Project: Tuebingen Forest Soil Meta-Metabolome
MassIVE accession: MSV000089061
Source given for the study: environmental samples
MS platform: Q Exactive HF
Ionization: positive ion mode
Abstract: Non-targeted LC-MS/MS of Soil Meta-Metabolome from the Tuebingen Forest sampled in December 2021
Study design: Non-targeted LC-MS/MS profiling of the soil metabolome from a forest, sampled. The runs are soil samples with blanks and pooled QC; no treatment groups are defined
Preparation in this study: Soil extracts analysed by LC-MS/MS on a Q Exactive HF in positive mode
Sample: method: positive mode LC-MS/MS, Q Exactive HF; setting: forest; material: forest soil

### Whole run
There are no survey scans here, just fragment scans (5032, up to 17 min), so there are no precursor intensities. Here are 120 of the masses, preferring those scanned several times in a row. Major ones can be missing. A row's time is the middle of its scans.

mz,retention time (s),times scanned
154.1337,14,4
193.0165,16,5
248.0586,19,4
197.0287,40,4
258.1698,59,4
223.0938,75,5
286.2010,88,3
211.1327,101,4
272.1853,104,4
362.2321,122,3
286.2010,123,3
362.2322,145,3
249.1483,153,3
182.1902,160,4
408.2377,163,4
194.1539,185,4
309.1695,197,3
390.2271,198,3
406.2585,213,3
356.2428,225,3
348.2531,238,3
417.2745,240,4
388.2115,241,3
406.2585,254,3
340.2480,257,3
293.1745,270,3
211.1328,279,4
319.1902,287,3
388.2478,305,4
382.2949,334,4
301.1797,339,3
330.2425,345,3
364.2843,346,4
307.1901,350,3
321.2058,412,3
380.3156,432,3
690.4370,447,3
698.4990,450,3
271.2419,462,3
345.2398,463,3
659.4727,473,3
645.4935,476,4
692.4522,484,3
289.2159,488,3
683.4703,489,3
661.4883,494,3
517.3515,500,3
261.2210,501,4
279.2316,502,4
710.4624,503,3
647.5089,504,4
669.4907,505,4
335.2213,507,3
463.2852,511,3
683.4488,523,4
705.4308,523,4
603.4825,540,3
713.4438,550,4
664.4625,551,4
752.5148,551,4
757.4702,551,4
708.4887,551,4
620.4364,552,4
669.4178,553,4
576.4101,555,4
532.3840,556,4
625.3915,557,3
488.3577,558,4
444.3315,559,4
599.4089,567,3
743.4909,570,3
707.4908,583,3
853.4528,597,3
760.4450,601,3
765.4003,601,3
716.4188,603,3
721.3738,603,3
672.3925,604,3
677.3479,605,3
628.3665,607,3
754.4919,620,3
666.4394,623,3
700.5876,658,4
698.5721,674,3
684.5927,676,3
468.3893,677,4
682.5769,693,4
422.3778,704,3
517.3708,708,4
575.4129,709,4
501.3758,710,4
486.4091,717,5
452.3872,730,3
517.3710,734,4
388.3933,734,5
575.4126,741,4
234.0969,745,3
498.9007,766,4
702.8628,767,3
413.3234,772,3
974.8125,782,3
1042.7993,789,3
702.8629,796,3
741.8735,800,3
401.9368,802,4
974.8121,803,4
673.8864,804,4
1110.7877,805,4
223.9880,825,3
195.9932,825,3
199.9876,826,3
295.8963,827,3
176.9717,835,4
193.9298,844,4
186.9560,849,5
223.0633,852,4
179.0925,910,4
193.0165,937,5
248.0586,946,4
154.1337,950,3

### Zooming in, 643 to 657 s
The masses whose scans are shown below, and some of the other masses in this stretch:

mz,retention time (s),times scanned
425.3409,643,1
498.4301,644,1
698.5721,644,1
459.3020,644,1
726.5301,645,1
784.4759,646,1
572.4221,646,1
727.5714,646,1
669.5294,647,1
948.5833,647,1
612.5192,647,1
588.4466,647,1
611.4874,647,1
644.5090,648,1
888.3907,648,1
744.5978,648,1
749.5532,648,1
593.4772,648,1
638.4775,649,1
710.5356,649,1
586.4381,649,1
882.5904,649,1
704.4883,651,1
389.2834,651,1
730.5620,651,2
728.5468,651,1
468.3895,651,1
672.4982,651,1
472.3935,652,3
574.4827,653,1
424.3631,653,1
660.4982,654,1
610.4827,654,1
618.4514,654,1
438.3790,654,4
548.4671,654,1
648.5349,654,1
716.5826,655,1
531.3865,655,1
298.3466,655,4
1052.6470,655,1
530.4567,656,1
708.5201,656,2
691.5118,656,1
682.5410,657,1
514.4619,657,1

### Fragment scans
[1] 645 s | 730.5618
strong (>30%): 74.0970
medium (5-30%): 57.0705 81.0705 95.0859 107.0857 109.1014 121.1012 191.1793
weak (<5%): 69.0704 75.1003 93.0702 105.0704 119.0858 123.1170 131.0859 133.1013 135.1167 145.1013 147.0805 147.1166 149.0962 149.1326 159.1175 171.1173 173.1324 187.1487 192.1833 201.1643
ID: Candidate ion formulas, none certain: C44H76NO7+ 0.54. Top candidate: [M+H]+ of C44H75NO7. Assuming C44H76NO7+: peaks explained: 191.1793 C14H23+, 119.0858 C9H11+, 109.1014 C8H13+, 107.0857 C8H11+, 95.0859 C7H11+, 93.0702 C7H9+, 81.0705 C6H9+, 74.0970 C4H12N+, 57.0705 C4H9+. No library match.

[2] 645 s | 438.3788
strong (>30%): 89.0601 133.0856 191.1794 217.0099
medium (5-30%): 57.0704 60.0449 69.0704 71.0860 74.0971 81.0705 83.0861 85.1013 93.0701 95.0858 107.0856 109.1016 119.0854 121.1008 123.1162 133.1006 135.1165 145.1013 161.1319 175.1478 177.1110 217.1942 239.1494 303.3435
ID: Ion formula probably C23H52NO6+. (p = 0.59).
Assigned peaks: 239.1494 C10H23O6+ loss of C13H29N; 191.1794 C14H23+; 175.1478 C13H19+; 161.1319 C12H17+; 119.0854 C9H11+; 109.1016 C8H13+; 107.0856 C8H11+; 95.0858 C7H11+; 93.0701 C7H9+; 85.1013 C6H13+; 83.0861 C6H11+; 81.0705 C6H9+; 71.0860 C5H11+; 69.0704 C5H9+; 57.0704 C4H9+
Possible structures for C23H48O6 [M+NH4]+ (probability): 2-[2-[2-[2-(2-tridecoxyethoxy)ethoxy]ethoxy]ethoxy]ethanol, CCCCCCCCCCCCCOCCOCCOCCOCCOCCO, p=0.12; CCCCCCCCCCCC(C)OCCOCCOCCOCCOCCO (in silico), p=0.07; not listed, p=0.81

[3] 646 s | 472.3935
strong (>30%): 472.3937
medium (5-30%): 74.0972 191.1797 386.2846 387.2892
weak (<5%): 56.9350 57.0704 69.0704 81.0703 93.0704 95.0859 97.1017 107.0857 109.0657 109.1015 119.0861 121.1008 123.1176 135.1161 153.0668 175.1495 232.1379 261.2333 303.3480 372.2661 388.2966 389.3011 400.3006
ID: Fragments with one fitting formula: 119.0861 C9H11+, 109.1015 C8H13+, 107.0857 C8H11+, 97.1017 C7H13+, 95.0859 C7H11+, 93.0704 C7H9+, 81.0703 C6H9+, 69.0704 C5H9+, 57.0704 C4H9+. No formula scored well. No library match.

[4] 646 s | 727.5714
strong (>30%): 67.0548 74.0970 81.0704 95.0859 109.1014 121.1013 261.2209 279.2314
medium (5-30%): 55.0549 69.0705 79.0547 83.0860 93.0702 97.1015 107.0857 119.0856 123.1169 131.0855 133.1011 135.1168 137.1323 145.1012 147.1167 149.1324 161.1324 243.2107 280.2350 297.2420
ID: Fragments with one fitting formula: 161.1324 C12H17+, 149.1324 C11H17+, 137.1323 C10H17+, 119.0856 C9H11+, 109.1014 C8H13+, 107.0857 C8H11+, 97.1015 C7H13+, 95.0859 C7H11+, 93.0702 C7H9+, 83.0860 C6H11+, 81.0704 C6H9+, 79.0547 C6H7+, 74.0970 C4H12N+. No formula scored well. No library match.

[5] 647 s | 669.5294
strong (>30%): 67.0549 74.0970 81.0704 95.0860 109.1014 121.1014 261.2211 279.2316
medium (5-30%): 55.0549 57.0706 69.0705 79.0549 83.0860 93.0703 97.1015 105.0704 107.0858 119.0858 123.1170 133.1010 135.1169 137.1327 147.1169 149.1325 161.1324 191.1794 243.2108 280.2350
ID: Fragments with one fitting formula: 161.1324 C12H17+, 149.1325 C11H17+, 137.1327 C10H17+, 119.0858 C9H11+, 109.1014 C8H13+, 107.0858 C8H11+, 105.0704 C8H9+, 97.1015 C7H13+, 95.0860 C7H11+, 93.0703 C7H9+, 83.0860 C6H11+, 81.0704 C6H9+. No formula scored well. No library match.

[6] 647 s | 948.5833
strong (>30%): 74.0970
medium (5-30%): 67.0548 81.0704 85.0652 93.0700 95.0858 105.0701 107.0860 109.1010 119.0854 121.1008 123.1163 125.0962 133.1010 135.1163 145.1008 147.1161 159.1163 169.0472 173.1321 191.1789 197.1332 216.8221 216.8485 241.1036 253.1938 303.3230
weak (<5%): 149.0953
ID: Fragments with one fitting formula: 125.0962 C8H13O+, 119.0854 C9H11+, 109.1010 C8H13+, 107.0860 C8H11+, 105.0701 C8H9+, 95.0858 C7H11+, 93.0700 C7H9+, 85.0652 C5H9O+, 81.0704 C6H9+. No formula scored well. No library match.

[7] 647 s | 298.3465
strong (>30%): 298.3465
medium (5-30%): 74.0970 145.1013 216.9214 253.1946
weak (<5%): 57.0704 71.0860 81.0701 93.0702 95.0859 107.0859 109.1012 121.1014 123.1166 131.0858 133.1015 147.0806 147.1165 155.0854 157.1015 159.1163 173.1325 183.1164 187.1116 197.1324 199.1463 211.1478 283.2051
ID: Composition C20H44N+; not identified further.

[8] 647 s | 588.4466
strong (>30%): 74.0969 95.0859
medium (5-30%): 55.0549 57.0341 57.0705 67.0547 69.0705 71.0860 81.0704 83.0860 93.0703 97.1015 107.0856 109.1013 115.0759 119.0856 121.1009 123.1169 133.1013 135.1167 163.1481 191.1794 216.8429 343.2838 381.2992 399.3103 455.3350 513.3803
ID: Candidate ion formulas, none certain: C32H62NO8+ 0.69. Assuming C32H62NO8+: assigned product ions: 513.3803 C29H53O7+, 399.3103 C23H43O5+, 343.2838 C20H39O4+, 191.1794 C14H23+, 163.1481 C12H19+, 119.0856 C9H11+, 115.0759 C6H11O2+, 109.1013 C8H13+, 107.0856 C8H11+, 97.1015 C7H13+, 95.0859 C7H11+, 93.0703 C7H9+, 83.0860 C6H11+, 81.0704 C6H9+, 71.0860 C5H11+, 69.0705 C5H9+, 67.0547 C5H7+, 57.0705 C4H9+, 57.0341 C3H5O+, 55.0549 C4H7+. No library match.

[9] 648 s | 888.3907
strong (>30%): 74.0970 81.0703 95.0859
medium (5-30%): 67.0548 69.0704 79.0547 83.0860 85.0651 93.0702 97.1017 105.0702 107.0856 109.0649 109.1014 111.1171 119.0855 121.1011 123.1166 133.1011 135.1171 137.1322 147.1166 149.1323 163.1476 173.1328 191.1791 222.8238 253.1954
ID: Fragments with one fitting formula: 149.1323 C11H17+, 137.1322 C10H17+, 119.0855 C9H11+, 111.1171 C8H15+, 109.1014 C8H13+, 109.0649 C7H9O+, 107.0856 C8H11+, 105.0702 C8H9+, 97.1017 C7H13+, 95.0859 C7H11+, 93.0702 C7H9+, 85.0651 C5H9O+, 83.0860 C6H11+, 81.0703 C6H9+, 79.0547 C6H7+, 74.0970 C4H12N+, 69.0704 C5H9+. No formula scored well. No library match.

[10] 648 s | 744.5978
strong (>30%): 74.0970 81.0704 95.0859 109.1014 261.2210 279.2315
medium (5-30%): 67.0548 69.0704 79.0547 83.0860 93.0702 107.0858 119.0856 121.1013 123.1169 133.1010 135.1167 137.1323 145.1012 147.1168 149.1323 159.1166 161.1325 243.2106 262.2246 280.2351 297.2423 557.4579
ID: Candidate ion formulas, none certain: C42H82NO9+ 0.87. Top candidate: [M+H]+ of C42H81NO9. Assuming C42H82NO9+: assigned product ions: 297.2423 C18H33O3+, 279.2315 C18H31O2+, 261.2210 C18H29O+, 243.2106 C18H27+, 161.1325 C12H17+, 149.1323 C11H17+, 137.1323 C10H17+, 119.0856 C9H11+, 109.1014 C8H13+, 107.0858 C8H11+, 95.0859 C7H11+, 93.0702 C7H9+, 83.0860 C6H11+, 81.0704 C6H9+, 79.0547 C6H7+, 74.0970 C4H12N+, 69.0704 C5H9+, 67.0548 C5H7+. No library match.

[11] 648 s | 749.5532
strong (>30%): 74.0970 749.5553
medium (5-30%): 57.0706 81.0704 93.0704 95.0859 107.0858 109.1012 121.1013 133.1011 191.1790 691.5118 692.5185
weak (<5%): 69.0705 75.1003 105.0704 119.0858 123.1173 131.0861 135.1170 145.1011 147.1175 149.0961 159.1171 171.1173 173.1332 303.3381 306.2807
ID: Fragments with one fitting formula: 109.1012 C8H13+, 107.0858 C8H11+, 95.0859 C7H11+, 93.0704 C7H9+, 81.0704 C6H9+, 74.0970 C4H12N+. No formula scored well. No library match.

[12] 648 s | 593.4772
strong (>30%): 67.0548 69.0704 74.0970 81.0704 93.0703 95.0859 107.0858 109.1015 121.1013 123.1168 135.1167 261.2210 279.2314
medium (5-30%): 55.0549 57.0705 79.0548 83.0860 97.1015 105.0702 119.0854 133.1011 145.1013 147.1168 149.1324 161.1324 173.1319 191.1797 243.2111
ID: Composition C36H65O6+; not identified further. (p = 0.99).
Assigned peaks: 279.2314 C18H31O2+; 261.2210 C18H29O+; 243.2111 C18H27+; 191.1797 C14H23+; 161.1324 C12H17+; 149.1324 C11H17+; 119.0854 C9H11+; 109.1015 C8H13+; 107.0858 C8H11+; 105.0702 C8H9+; 97.1015 C7H13+; 95.0859 C7H11+; 93.0703 C7H9+; 83.0860 C6H11+; 81.0704 C6H9+; 79.0548 C6H7+; 69.0704 C5H9+; 67.0548 C5H7+; 57.0705 C4H9+; 55.0549 C4H7+

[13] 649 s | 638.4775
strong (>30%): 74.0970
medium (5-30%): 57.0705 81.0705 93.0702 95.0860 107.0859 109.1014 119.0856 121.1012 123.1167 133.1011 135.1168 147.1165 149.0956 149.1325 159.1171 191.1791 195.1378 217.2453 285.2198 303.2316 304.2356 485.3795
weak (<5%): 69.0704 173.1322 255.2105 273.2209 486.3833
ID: Composition C40H64NO5+; not identified further. (p = 1.00). Class: Prenol lipids.
Assigned peaks: 303.2316 C20H31O2+; 255.2105 C19H27+; 195.1378 C12H19O2+; 191.1791 C14H23+; 149.1325 C11H17+; 119.0856 C9H11+; 109.1014 C8H13+; 107.0859 C8H11+; 95.0860 C7H11+; 93.0702 C7H9+; 81.0705 C6H9+; 69.0704 C5H9+; 57.0705 C4H9+

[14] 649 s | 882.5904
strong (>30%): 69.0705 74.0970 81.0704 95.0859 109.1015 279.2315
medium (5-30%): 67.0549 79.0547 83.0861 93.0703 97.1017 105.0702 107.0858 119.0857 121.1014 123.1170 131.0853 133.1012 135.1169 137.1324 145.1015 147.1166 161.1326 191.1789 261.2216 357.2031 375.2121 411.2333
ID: Fragments with one fitting formula: 161.1326 C12H17+, 137.1324 C10H17+, 119.0857 C9H11+, 109.1015 C8H13+, 107.0858 C8H11+, 105.0702 C8H9+, 97.1017 C7H13+, 95.0859 C7H11+, 93.0703 C7H9+, 83.0861 C6H11+, 81.0704 C6H9+, 79.0547 C6H7+, 74.0970 C4H12N+. No formula scored well. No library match.

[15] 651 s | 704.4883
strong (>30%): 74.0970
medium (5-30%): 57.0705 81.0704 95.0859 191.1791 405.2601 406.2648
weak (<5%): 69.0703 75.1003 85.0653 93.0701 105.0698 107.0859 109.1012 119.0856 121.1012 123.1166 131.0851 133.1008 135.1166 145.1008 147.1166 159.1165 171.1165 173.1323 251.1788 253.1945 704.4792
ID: Fragments with one fitting formula: 95.0859 C7H11+, 81.0704 C6H9+, 74.0970 C4H12N+. No formula scored well. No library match.

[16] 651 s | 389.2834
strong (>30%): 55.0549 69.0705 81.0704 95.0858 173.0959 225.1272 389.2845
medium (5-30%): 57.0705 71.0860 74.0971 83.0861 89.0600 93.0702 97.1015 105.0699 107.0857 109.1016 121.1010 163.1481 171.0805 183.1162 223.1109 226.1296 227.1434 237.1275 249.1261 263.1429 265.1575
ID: Fragments with one fitting formula: 173.0959 C12H13O+, 163.1481 C12H19+, 109.1016 C8H13+, 107.0857 C8H11+, 105.0699 C8H9+, 97.1015 C7H13+, 95.0858 C7H11+, 93.0702 C7H9+, 89.0600 C4H9O2+, 83.0861 C6H11+, 81.0704 C6H9+, 71.0860 C5H11+. No formula scored well. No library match.

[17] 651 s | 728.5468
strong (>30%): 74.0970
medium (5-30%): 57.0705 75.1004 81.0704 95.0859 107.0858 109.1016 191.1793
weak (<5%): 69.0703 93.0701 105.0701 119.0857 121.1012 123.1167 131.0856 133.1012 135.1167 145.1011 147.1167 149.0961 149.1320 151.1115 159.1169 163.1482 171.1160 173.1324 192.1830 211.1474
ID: Fragments with one fitting formula: 109.1016 C8H13+, 107.0858 C8H11+, 95.0859 C7H11+, 81.0704 C6H9+, 74.0970 C4H12N+. Candidate ion formulas, none certain: C44H74NO7+ 0.15. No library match.

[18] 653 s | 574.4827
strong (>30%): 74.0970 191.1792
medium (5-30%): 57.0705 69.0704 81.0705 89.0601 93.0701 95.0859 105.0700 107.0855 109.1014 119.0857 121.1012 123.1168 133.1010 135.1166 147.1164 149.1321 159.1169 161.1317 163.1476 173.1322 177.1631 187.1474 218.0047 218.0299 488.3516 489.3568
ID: Candidate ion formulas, none certain: C36H64NO4+ 0.85. Assuming C36H64NO4+: assigned product ions: 191.1792 C14H23+, 187.1474 C14H19+, 177.1631 C13H21+, 163.1476 C12H19+, 161.1317 C12H17+, 149.1321 C11H17+, 119.0857 C9H11+, 109.1014 C8H13+, 107.0855 C8H11+, 105.0700 C8H9+, 95.0859 C7H11+, 93.0701 C7H9+, 81.0705 C6H9+, 69.0704 C5H9+, 57.0705 C4H9+. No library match.

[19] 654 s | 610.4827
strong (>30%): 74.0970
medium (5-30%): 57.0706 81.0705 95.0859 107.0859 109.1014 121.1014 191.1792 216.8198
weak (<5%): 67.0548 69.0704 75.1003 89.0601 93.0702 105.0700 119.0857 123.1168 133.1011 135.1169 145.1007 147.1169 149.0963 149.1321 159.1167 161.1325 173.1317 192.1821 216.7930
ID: Fragments with one fitting formula: 109.1014 C8H13+, 107.0859 C8H11+, 95.0859 C7H11+. No formula scored well. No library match.

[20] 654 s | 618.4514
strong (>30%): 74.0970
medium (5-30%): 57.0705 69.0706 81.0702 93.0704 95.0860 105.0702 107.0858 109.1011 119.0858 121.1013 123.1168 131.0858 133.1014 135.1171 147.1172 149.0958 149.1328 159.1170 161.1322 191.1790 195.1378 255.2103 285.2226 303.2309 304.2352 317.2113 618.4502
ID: Ion formula probably C40H60NO4+. (p = 0.63).
Assigned peaks: 618.4502 C40H60NO4+ precursor; 317.2113 C20H29O3+; 285.2226 C20H29O+; 255.2103 C19H27+; 195.1378 C12H19O2+; 191.1790 C14H23+; 161.1322 C12H17+; 149.1328 C11H17+; 119.0858 C9H11+; 109.1011 C8H13+; 107.0858 C8H11+; 105.0702 C8H9+; 95.0860 C7H11+; 93.0704 C7H9+; 81.0702 C6H9+; 74.0970 C4H12N+; 69.0706 C5H9+; 57.0705 C4H9+
Possible structures for C40H59NO4 [M+H]+ (probability): CC1=CCCC2C1(C)CCC(C)C2(C)CCC(=CN1C(=O)C=C(CCC2(C)C(C)CCC3(C)C(C)=CCCC32)C1=O)CC(=O)O, p=0.09; CC1=CCCC2C1(C)CCC(C)C2(C)CC=C1CC(=O)N(C=C(CCC2(C)C(C)CCC3(C)C(C)=CCCC32)CC(=O)O)C1=O, p=0.03; not listed, p=0.88

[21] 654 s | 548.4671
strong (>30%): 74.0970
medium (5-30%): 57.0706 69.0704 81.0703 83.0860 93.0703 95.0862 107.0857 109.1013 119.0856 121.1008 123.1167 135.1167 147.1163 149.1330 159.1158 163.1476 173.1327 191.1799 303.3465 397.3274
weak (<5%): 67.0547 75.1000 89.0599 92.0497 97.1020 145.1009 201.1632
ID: Ion formula probably C34H62NO4+. (p = 0.66).
Assigned peaks: 191.1799 C14H23+; 163.1476 C12H19+; 149.1330 C11H17+; 119.0856 C9H11+; 109.1013 C8H13+; 107.0857 C8H11+; 97.1020 C7H13+; 95.0862 C7H11+; 93.0703 C7H9+; 83.0860 C6H11+; 81.0703 C6H9+; 69.0704 C5H9+; 67.0547 C5H7+; 57.0706 C4H9+

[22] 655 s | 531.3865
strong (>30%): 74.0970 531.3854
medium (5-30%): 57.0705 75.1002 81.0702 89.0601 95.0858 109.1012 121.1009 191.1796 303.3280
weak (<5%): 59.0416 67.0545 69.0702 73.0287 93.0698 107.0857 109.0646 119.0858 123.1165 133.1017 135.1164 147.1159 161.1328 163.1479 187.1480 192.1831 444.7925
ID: Composition C27H56NaO8+; not identified further. This ion alone may not settle the call.

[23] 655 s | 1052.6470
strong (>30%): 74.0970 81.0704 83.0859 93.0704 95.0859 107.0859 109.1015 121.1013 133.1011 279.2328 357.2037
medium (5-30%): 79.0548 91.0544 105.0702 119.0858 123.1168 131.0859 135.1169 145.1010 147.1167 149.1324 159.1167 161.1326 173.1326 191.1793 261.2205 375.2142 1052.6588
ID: Fragments with one fitting formula: 161.1326 C12H17+, 149.1324 C11H17+, 119.0858 C9H11+, 109.1015 C8H13+, 107.0859 C8H11+, 105.0702 C8H9+, 95.0859 C7H11+, 93.0704 C7H9+, 91.0544 C7H7+, 83.0859 C6H11+, 81.0704 C6H9+, 74.0970 C4H12N+. No formula scored well. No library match.

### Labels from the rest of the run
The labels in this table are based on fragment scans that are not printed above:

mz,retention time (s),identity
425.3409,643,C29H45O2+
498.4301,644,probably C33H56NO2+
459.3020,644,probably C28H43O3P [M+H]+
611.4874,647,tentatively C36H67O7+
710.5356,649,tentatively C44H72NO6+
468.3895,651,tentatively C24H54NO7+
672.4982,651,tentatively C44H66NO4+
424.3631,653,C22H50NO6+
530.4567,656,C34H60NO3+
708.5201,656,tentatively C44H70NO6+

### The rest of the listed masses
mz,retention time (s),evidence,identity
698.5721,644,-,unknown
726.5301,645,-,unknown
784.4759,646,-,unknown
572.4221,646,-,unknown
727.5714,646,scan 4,unknown
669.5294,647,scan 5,unknown
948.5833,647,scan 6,unknown
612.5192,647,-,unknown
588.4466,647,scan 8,unknown
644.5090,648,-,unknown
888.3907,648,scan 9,unknown
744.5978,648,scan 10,unknown
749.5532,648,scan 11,unknown
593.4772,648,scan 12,C36H65O6+
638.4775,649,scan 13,C40H64NO5+
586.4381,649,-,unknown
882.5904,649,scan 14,unknown
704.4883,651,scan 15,unknown
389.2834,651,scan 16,unknown
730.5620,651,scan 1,unknown
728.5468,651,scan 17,unknown
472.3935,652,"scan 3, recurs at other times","unknown (perhaps background, or a peak's tail)"
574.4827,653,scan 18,unknown
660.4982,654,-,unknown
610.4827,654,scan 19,unknown
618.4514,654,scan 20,tentatively C40H60NO4+
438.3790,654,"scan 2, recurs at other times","tentatively C23H52NO6+ (perhaps background, or a peak's tail)"
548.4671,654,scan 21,tentatively C34H62NO4+
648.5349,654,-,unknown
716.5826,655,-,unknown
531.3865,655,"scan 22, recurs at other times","probably C27H56NaO8+ (perhaps background, or a peak's tail)"
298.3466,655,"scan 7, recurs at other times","probably C20H44N+ (perhaps background, or a peak's tail)"
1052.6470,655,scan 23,unknown
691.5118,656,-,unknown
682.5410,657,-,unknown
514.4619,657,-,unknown